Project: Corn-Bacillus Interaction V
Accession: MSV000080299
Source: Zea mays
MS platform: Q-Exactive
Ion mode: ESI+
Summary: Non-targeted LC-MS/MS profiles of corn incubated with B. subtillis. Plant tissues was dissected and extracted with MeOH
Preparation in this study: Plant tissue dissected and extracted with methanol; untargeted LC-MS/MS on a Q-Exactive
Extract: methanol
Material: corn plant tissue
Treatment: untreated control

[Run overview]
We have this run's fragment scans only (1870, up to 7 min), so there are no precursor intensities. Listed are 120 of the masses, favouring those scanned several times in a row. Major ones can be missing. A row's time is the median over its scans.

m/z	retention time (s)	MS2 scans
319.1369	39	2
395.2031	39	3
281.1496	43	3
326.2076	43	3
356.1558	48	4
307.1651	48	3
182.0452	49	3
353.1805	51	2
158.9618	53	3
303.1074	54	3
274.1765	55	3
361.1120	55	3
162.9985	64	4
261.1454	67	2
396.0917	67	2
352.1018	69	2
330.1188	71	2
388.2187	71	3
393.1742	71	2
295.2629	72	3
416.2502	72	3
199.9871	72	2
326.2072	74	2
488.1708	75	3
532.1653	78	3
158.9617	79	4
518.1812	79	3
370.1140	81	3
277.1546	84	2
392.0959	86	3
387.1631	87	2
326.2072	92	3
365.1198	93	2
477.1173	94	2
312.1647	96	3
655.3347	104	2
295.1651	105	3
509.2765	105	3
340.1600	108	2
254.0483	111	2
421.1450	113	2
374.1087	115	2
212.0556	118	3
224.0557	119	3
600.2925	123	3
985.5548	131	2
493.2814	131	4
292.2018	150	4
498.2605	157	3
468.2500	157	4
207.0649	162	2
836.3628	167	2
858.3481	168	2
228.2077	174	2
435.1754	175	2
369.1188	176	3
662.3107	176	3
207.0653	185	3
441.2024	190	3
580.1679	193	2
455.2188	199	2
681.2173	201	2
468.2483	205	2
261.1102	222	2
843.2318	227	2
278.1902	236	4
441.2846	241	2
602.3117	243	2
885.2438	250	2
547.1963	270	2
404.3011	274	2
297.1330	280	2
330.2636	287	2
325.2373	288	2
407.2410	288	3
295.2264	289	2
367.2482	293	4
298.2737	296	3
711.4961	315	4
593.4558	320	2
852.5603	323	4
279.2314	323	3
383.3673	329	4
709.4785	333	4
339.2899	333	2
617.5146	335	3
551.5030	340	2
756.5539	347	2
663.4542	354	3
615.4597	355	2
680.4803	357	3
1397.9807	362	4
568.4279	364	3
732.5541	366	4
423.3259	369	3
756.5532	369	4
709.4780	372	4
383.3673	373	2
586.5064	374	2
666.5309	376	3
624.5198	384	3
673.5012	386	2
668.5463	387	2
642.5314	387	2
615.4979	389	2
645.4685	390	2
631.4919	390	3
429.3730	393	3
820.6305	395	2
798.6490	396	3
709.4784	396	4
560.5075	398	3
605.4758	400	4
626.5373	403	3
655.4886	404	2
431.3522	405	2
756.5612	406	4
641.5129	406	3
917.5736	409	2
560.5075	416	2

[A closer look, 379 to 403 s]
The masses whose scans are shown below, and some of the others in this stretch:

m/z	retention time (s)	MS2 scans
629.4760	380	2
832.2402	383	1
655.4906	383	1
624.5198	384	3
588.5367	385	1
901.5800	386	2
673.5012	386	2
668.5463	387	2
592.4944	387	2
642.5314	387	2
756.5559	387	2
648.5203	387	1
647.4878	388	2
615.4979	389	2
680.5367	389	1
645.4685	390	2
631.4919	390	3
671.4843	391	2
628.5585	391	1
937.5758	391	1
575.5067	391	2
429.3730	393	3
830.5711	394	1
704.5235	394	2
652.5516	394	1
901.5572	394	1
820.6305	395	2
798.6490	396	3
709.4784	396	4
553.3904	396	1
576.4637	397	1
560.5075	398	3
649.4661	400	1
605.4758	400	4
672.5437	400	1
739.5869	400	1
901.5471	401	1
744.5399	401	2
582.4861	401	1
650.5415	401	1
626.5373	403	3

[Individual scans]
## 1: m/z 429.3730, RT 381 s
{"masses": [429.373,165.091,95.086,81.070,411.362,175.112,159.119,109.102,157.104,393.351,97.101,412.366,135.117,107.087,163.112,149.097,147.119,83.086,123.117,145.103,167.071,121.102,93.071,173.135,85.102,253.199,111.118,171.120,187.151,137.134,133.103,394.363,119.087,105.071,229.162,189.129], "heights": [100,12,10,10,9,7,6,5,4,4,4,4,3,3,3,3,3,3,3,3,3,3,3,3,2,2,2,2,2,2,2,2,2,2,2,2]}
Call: Tentatively CCC(CCC(C)C1CCC2C3C(=O)C=C4CC(O)CCC4(C)C3CCC12C)C(C)C or a related isomer (C29H48O2, [M+H]+). Likely class: Steroids and steroid derivatives.
Peak assignments: 81.070 C6H9+ | 83.086 C6H11+ | 85.102 C6H13+ | 93.071 C7H9+ | 95.086 C7H11+ | 97.101 C7H13+ | 109.102 C8H13+ | 121.102 C9H13+ | 123.117 C9H15+ | 135.117 C10H15+ | 149.097 C10H13O+ | 163.112 C11H15O+ | 165.091 C10H13O2+ | 175.112 C12H15O+ | 393.351 C29H45+ (2 H2O lost) | 411.362 C29H47O+ (H2O lost) | 429.373 precursor
Ranked candidates for C29H48O2 [M+H]+: CCC(CCC(C)C1CCC2C3C(=O)C=C4CC(O)CCC4(C)C3CCC12C)C(C)C 0.36 | Stigmastane-3,6-dione, CCC(CCC(C)C1CCC2C3CC(=O)C4CC(=O)CCC4(C)C3CCC12C)C(C)C 0.05 | CCC(CCC(C)C1CCC2C3C(C=O)=C4CC(O)CCC4(C)C3CCC12C)C(C)C 0.05 | CCC(CCC(C)C1CCC2C3C(=O)C(=O)C4CCCCC4(C)C3CCC12C)C(C)C 0.04 | CC(C)C(CCO)CCC(C)C1CCC2C3C(=O)C=C4CCCCC4(C)C3CCC12C 0.03 | other 0.47

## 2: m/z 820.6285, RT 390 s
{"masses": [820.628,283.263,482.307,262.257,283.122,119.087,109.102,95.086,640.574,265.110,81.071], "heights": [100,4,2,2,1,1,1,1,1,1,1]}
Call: Probably HexCer 40:2;O3, C46H87NO9, as [M+Na]+. Another ion of the same compound would help confirm this.
Peak assignments: 81.071 C6H9+ | 95.086 C7H11+ | 109.102 C8H13+ | 119.087 C9H11+ | 265.110 C17H15NO2+• | 283.122 C17H17NO3+• | 283.263 C18H35O2+ | 482.307 C24H45NNaO7+ | 820.628 precursor

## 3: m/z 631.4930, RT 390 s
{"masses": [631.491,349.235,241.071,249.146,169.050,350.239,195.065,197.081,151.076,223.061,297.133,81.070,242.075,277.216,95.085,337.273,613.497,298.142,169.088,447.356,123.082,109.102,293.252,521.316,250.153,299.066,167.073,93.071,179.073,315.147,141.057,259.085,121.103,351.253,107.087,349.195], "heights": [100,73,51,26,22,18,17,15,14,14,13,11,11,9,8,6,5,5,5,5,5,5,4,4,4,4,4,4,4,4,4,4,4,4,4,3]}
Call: Ion formula probably C37H68NaO6+.
Peak assignments: 81.070 C6H9+ | 93.071 C7H9+ | 95.085 C7H11+ | 151.076 C9H11O2+ | 169.050 C8H9O4+ | 195.065 C10H11O4+ | 197.081 C10H13O4+ | 249.146 C13H22NaO3+ | 277.216 C18H29O2+ | 349.235 C19H34NaO4+ | 631.491 precursor

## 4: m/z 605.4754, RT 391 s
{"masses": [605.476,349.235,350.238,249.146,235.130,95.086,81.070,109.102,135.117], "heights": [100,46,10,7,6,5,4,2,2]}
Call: C35H66NaO6+; most likely C35H66O6 as [M+Na]+. No structure assigned.
Peak assignments: 81.070 C6H9+ | 95.086 C7H11+ | 109.102 C8H13+ | 135.117 C10H15+ | 235.130 C12H20NaO3+ | 249.146 C13H22NaO3+ | 349.235 C19H34NaO4+ | 605.476 precursor

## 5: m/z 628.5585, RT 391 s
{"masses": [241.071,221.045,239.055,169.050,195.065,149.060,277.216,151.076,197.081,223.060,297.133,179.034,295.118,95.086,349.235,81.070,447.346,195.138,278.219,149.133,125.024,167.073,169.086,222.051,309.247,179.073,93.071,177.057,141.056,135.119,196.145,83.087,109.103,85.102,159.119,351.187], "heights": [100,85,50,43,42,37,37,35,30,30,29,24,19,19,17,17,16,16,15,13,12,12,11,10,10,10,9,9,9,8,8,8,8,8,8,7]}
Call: By mass alone: 149.133 C11H17+, 95.086 C7H11+, 93.071 C7H9+, 85.102 C6H13+, 83.087 C6H11+, 81.070 C6H9+.

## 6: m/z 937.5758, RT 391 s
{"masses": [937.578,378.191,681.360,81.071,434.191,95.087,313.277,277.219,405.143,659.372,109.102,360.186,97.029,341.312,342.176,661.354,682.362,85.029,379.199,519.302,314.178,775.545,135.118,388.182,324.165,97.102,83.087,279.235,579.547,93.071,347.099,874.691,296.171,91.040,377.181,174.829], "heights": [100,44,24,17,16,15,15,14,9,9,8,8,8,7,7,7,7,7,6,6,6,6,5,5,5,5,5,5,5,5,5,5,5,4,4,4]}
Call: Tentatively the lipid PI 40:4 (C49H87O13P, [M+Na]+). A better scan would help confirm this.
Peak assignments: 81.071 C6H9+ | 85.029 C4H5O2+ | 91.040 C3H7O3+ | 93.071 C7H9+ | 95.087 C7H11+ | 97.029 C5H5O2+ | 97.102 C7H13+ | 109.102 C8H13+ | 377.181 C17H29O9+ | 378.191 C19H32NaO4P+• | 379.199 C19H33NaO4P+ | 579.547 C39H72NaO+ | 937.578 precursor

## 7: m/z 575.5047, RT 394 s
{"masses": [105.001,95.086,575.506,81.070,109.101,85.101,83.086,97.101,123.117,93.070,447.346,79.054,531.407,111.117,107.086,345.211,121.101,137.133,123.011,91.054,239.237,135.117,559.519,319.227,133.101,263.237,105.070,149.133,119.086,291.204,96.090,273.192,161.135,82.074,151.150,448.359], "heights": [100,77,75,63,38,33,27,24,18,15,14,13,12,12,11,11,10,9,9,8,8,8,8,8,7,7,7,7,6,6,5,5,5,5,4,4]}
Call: By mass alone: 149.133 C11H17+, 137.133 C10H17+, 135.117 C10H15+, 133.101 C10H13+, 123.117 C9H15+, 121.101 C9H13+, 119.086 C9H11+, 111.117 C8H15+, 109.101 C8H13+, 107.086 C8H11+, 105.070 C8H9+, 97.101 C7H13+, 95.086 C7H11+, 93.070 C7H9+, 91.054 C7H7+, 85.101 C6H13+, 83.086 C6H11+, 81.070 C6H9+, 79.054 C6H7+.

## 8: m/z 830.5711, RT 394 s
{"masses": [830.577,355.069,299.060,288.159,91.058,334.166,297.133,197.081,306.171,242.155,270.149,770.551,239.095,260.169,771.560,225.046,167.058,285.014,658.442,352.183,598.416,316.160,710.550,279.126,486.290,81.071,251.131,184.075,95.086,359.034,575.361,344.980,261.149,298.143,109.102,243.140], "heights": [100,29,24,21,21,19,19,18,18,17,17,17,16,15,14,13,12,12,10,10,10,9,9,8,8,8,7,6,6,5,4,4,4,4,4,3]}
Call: Mass differences fit C2H4O2 to 770.551. By mass alone: 109.102 C8H13+, 95.086 C7H11+, 81.071 C6H9+.

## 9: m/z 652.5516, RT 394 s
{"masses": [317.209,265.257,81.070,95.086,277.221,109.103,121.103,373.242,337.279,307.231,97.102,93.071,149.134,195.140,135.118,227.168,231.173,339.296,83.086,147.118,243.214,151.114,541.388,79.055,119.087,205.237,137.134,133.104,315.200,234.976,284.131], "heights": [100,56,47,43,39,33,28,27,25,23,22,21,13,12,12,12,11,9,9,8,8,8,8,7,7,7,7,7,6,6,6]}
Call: Ion formula probably C39H74NO6+. A better scan would help confirm this.

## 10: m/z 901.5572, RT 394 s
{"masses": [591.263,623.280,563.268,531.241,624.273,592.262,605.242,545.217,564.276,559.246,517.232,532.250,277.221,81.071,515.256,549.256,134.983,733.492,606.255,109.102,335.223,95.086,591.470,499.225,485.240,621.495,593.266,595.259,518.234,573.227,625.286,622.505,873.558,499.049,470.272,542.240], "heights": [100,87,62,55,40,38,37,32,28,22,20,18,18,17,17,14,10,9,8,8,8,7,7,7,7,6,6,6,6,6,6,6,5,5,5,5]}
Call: By mass alone: 109.102 C8H13+, 95.086 C7H11+, 81.071 C6H9+.

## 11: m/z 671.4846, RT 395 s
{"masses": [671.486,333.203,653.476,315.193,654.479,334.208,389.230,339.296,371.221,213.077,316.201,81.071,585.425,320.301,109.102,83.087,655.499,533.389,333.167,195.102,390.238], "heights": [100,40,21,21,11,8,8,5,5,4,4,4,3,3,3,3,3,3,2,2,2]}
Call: C39H68NaO7+; most likely C39H68O7 as [M+Na]+. No structure assigned.
Peak assignments: 81.071 C6H9+ | 83.087 C6H11+ | 195.102 C11H15O3+ | 213.077 C10H13O5+ | 315.193 C18H28NaO3+ | 316.201 C18H29NaO3+• | 333.167 C17H26NaO5+ | 333.203 C18H30NaO4+ | 371.221 C21H32NaO4+ | 389.230 C21H34NaO5+ | 653.476 C39H66NaO6+ (H2O lost) | 671.486 precursor

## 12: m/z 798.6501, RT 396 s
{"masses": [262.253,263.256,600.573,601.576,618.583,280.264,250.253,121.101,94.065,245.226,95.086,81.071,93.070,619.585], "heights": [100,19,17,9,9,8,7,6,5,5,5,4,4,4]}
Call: Comes out with scan 2, and the two masses fit one molecule, C46H87NO9, as [M+Na]+ there and [M+H]+ here. Tentatively the lipid HexCer 40:2;O3 (C46H87NO9, [M+H]+).
Peak assignments: 81.071 C6H9+ | 93.070 C7H9+ | 94.065 C6H8N+ | 95.086 C7H11+ | 121.101 C9H13+ | 245.226 C18H29+ | 250.253 C17H32N+ | 262.253 C18H32N+ | 280.264 C18H34NO+ | 600.573 C40H74NO2+ | 601.576 C37H77O5+ | 618.583 C40H76NO3+ | 619.585 C44H75O+

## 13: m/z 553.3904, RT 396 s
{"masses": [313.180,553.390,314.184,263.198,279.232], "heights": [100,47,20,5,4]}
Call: C30H58NaO5S+; most likely C30H58O5S as [M+Na]+. No structure assigned.
Peak assignments: 263.198 C15H28NaO2+ | 313.180 C15H30NaO3S+ | 553.390 precursor
Ranked candidates for C30H58O5S [M+Na]+: Didodecyl 3,3'-sulphinylbispropionate, CCCCCCCCCCCCOC(=O)CC[S+]([O-])CCC(=O)OCCCCCCCCCCCC 0.37 | other 0.63

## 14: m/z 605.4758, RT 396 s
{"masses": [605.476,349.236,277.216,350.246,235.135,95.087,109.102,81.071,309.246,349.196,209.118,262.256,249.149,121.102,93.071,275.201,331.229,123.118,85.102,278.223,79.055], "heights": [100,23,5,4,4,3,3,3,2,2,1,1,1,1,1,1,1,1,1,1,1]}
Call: C35H66NaO6+; most likely C35H66O6 as [M+Na]+. No structure assigned.
Peak assignments: 79.055 C6H7+ | 81.071 C6H9+ | 85.102 C6H13+ | 93.071 C7H9+ | 95.087 C7H11+ | 121.102 C9H13+ | 209.118 C12H17O3+ | 249.149 C15H21O3+ | 275.201 C18H27O2+ | 277.216 C18H29O2+ | 349.236 C19H34NaO4+ | 605.476 precursor

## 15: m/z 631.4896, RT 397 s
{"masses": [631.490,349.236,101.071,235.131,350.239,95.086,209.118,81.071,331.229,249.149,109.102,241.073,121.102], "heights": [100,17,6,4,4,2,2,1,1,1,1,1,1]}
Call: C37H68NaO6+; most likely C37H68O6 as [M+Na]+. No structure assigned.
Peak assignments: 81.071 C6H9+ | 95.086 C7H11+ | 109.102 C8H13+ | 121.102 C9H13+ | 209.118 C12H17O3+ | 235.131 C12H20NaO3+ | 249.149 C15H21O3+ | 331.229 C21H31O3+ | 631.490 precursor

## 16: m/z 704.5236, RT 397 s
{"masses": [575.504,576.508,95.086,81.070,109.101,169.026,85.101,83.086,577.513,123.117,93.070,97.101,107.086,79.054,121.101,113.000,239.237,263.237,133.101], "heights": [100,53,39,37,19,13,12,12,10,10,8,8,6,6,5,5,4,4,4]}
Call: C38H75NO8P+; most likely C38H71O8P as [M+NH4]+. No structure assigned. Likely class: Glycerophospholipids.
Peak assignments: 79.054 C6H7+ | 81.070 C6H9+ | 83.086 C6H11+ | 85.101 C6H13+ | 93.070 C7H9+ | 95.086 C7H11+ | 97.101 C7H13+ | 107.086 C8H11+ | 109.101 C8H13+ | 113.000 CH6O4P+ | 121.101 C9H13+ | 123.117 C9H15+ | 133.101 C10H13+ | 169.026 C4H10O5P+ | 239.237 C16H31O+ | 263.237 C18H31O+ | 575.504 C37H67O4+

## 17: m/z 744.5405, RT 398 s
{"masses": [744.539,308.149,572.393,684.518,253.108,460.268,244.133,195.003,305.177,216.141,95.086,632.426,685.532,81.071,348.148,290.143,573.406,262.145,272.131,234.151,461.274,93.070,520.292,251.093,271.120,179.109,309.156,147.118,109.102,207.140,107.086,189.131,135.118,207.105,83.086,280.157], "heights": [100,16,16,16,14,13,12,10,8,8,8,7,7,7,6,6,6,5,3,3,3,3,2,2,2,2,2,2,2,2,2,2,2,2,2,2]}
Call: Mass differences fit C2H4O2 to 684.518. By mass alone: 107.086 C8H11+, 95.086 C7H11+, 93.070 C7H9+, 83.086 C6H11+, 81.071 C6H9+.

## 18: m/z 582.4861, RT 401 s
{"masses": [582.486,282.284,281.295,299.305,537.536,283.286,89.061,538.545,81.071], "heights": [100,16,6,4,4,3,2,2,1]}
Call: The ion is C36H65NNaO3+. Another ion of the same compound would help confirm this.

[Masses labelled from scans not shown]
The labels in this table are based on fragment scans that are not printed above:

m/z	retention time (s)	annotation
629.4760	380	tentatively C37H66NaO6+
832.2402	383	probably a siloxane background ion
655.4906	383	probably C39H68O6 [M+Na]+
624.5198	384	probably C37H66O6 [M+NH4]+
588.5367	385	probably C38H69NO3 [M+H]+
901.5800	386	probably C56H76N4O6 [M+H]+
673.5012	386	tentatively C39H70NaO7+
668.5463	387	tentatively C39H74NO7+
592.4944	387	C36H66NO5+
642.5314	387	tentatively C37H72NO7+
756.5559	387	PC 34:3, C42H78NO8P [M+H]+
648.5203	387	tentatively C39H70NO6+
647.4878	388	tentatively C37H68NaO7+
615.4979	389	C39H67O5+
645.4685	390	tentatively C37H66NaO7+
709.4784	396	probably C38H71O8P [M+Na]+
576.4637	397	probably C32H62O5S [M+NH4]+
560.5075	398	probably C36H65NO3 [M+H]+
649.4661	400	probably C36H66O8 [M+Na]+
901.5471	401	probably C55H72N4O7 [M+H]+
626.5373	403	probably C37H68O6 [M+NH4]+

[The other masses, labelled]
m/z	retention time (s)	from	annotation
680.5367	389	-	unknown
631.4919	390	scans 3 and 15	probably C37H68O6 [M+Na]+
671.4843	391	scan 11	probably C39H68O7 [M+Na]+
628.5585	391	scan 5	unknown
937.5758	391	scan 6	tentatively PI 40:4, C49H87O13P [M+Na]+
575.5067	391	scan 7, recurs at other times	unknown (perhaps background, or a peak's tail)
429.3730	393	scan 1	tentatively CCC(CCC(C)C1CCC2C3C(=O)C=C4CC(O)CCC4(C)C3CCC12C)C(C)C or an isomer, C29H48O2 [M+H]+
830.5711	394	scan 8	unknown
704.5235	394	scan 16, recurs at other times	probably C38H71O8P [M+NH4]+ (perhaps background, or a peak's tail)
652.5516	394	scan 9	tentatively C39H74NO6+
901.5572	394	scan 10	unknown
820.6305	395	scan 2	likely HexCer 40:2;O3, C46H87NO9 [M+Na]+
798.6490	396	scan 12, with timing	probably [M+H]+ of the molecule that gives 820.6305 (likely HexCer 40:2;O3)
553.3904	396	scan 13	probably C30H58O5S [M+Na]+
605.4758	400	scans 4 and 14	probably C35H66O6 [M+Na]+
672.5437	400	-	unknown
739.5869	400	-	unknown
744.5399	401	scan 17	unknown
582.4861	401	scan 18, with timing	probably [M+Na]+ of the molecule that gives 560.5075 (C36H65NO3)
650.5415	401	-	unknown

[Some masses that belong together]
- At 395 s, 2 masses probably come from one molecule, likely HexCer 40:2;O3 (C46H87NO9): 820.6305 [M+Na]+ and 798.6490 [M+H]+.
- At 398 s, 2 masses probably come from one molecule, C36H65NO3: 560.5075 [M+H]+ and 582.4861 [M+Na]+.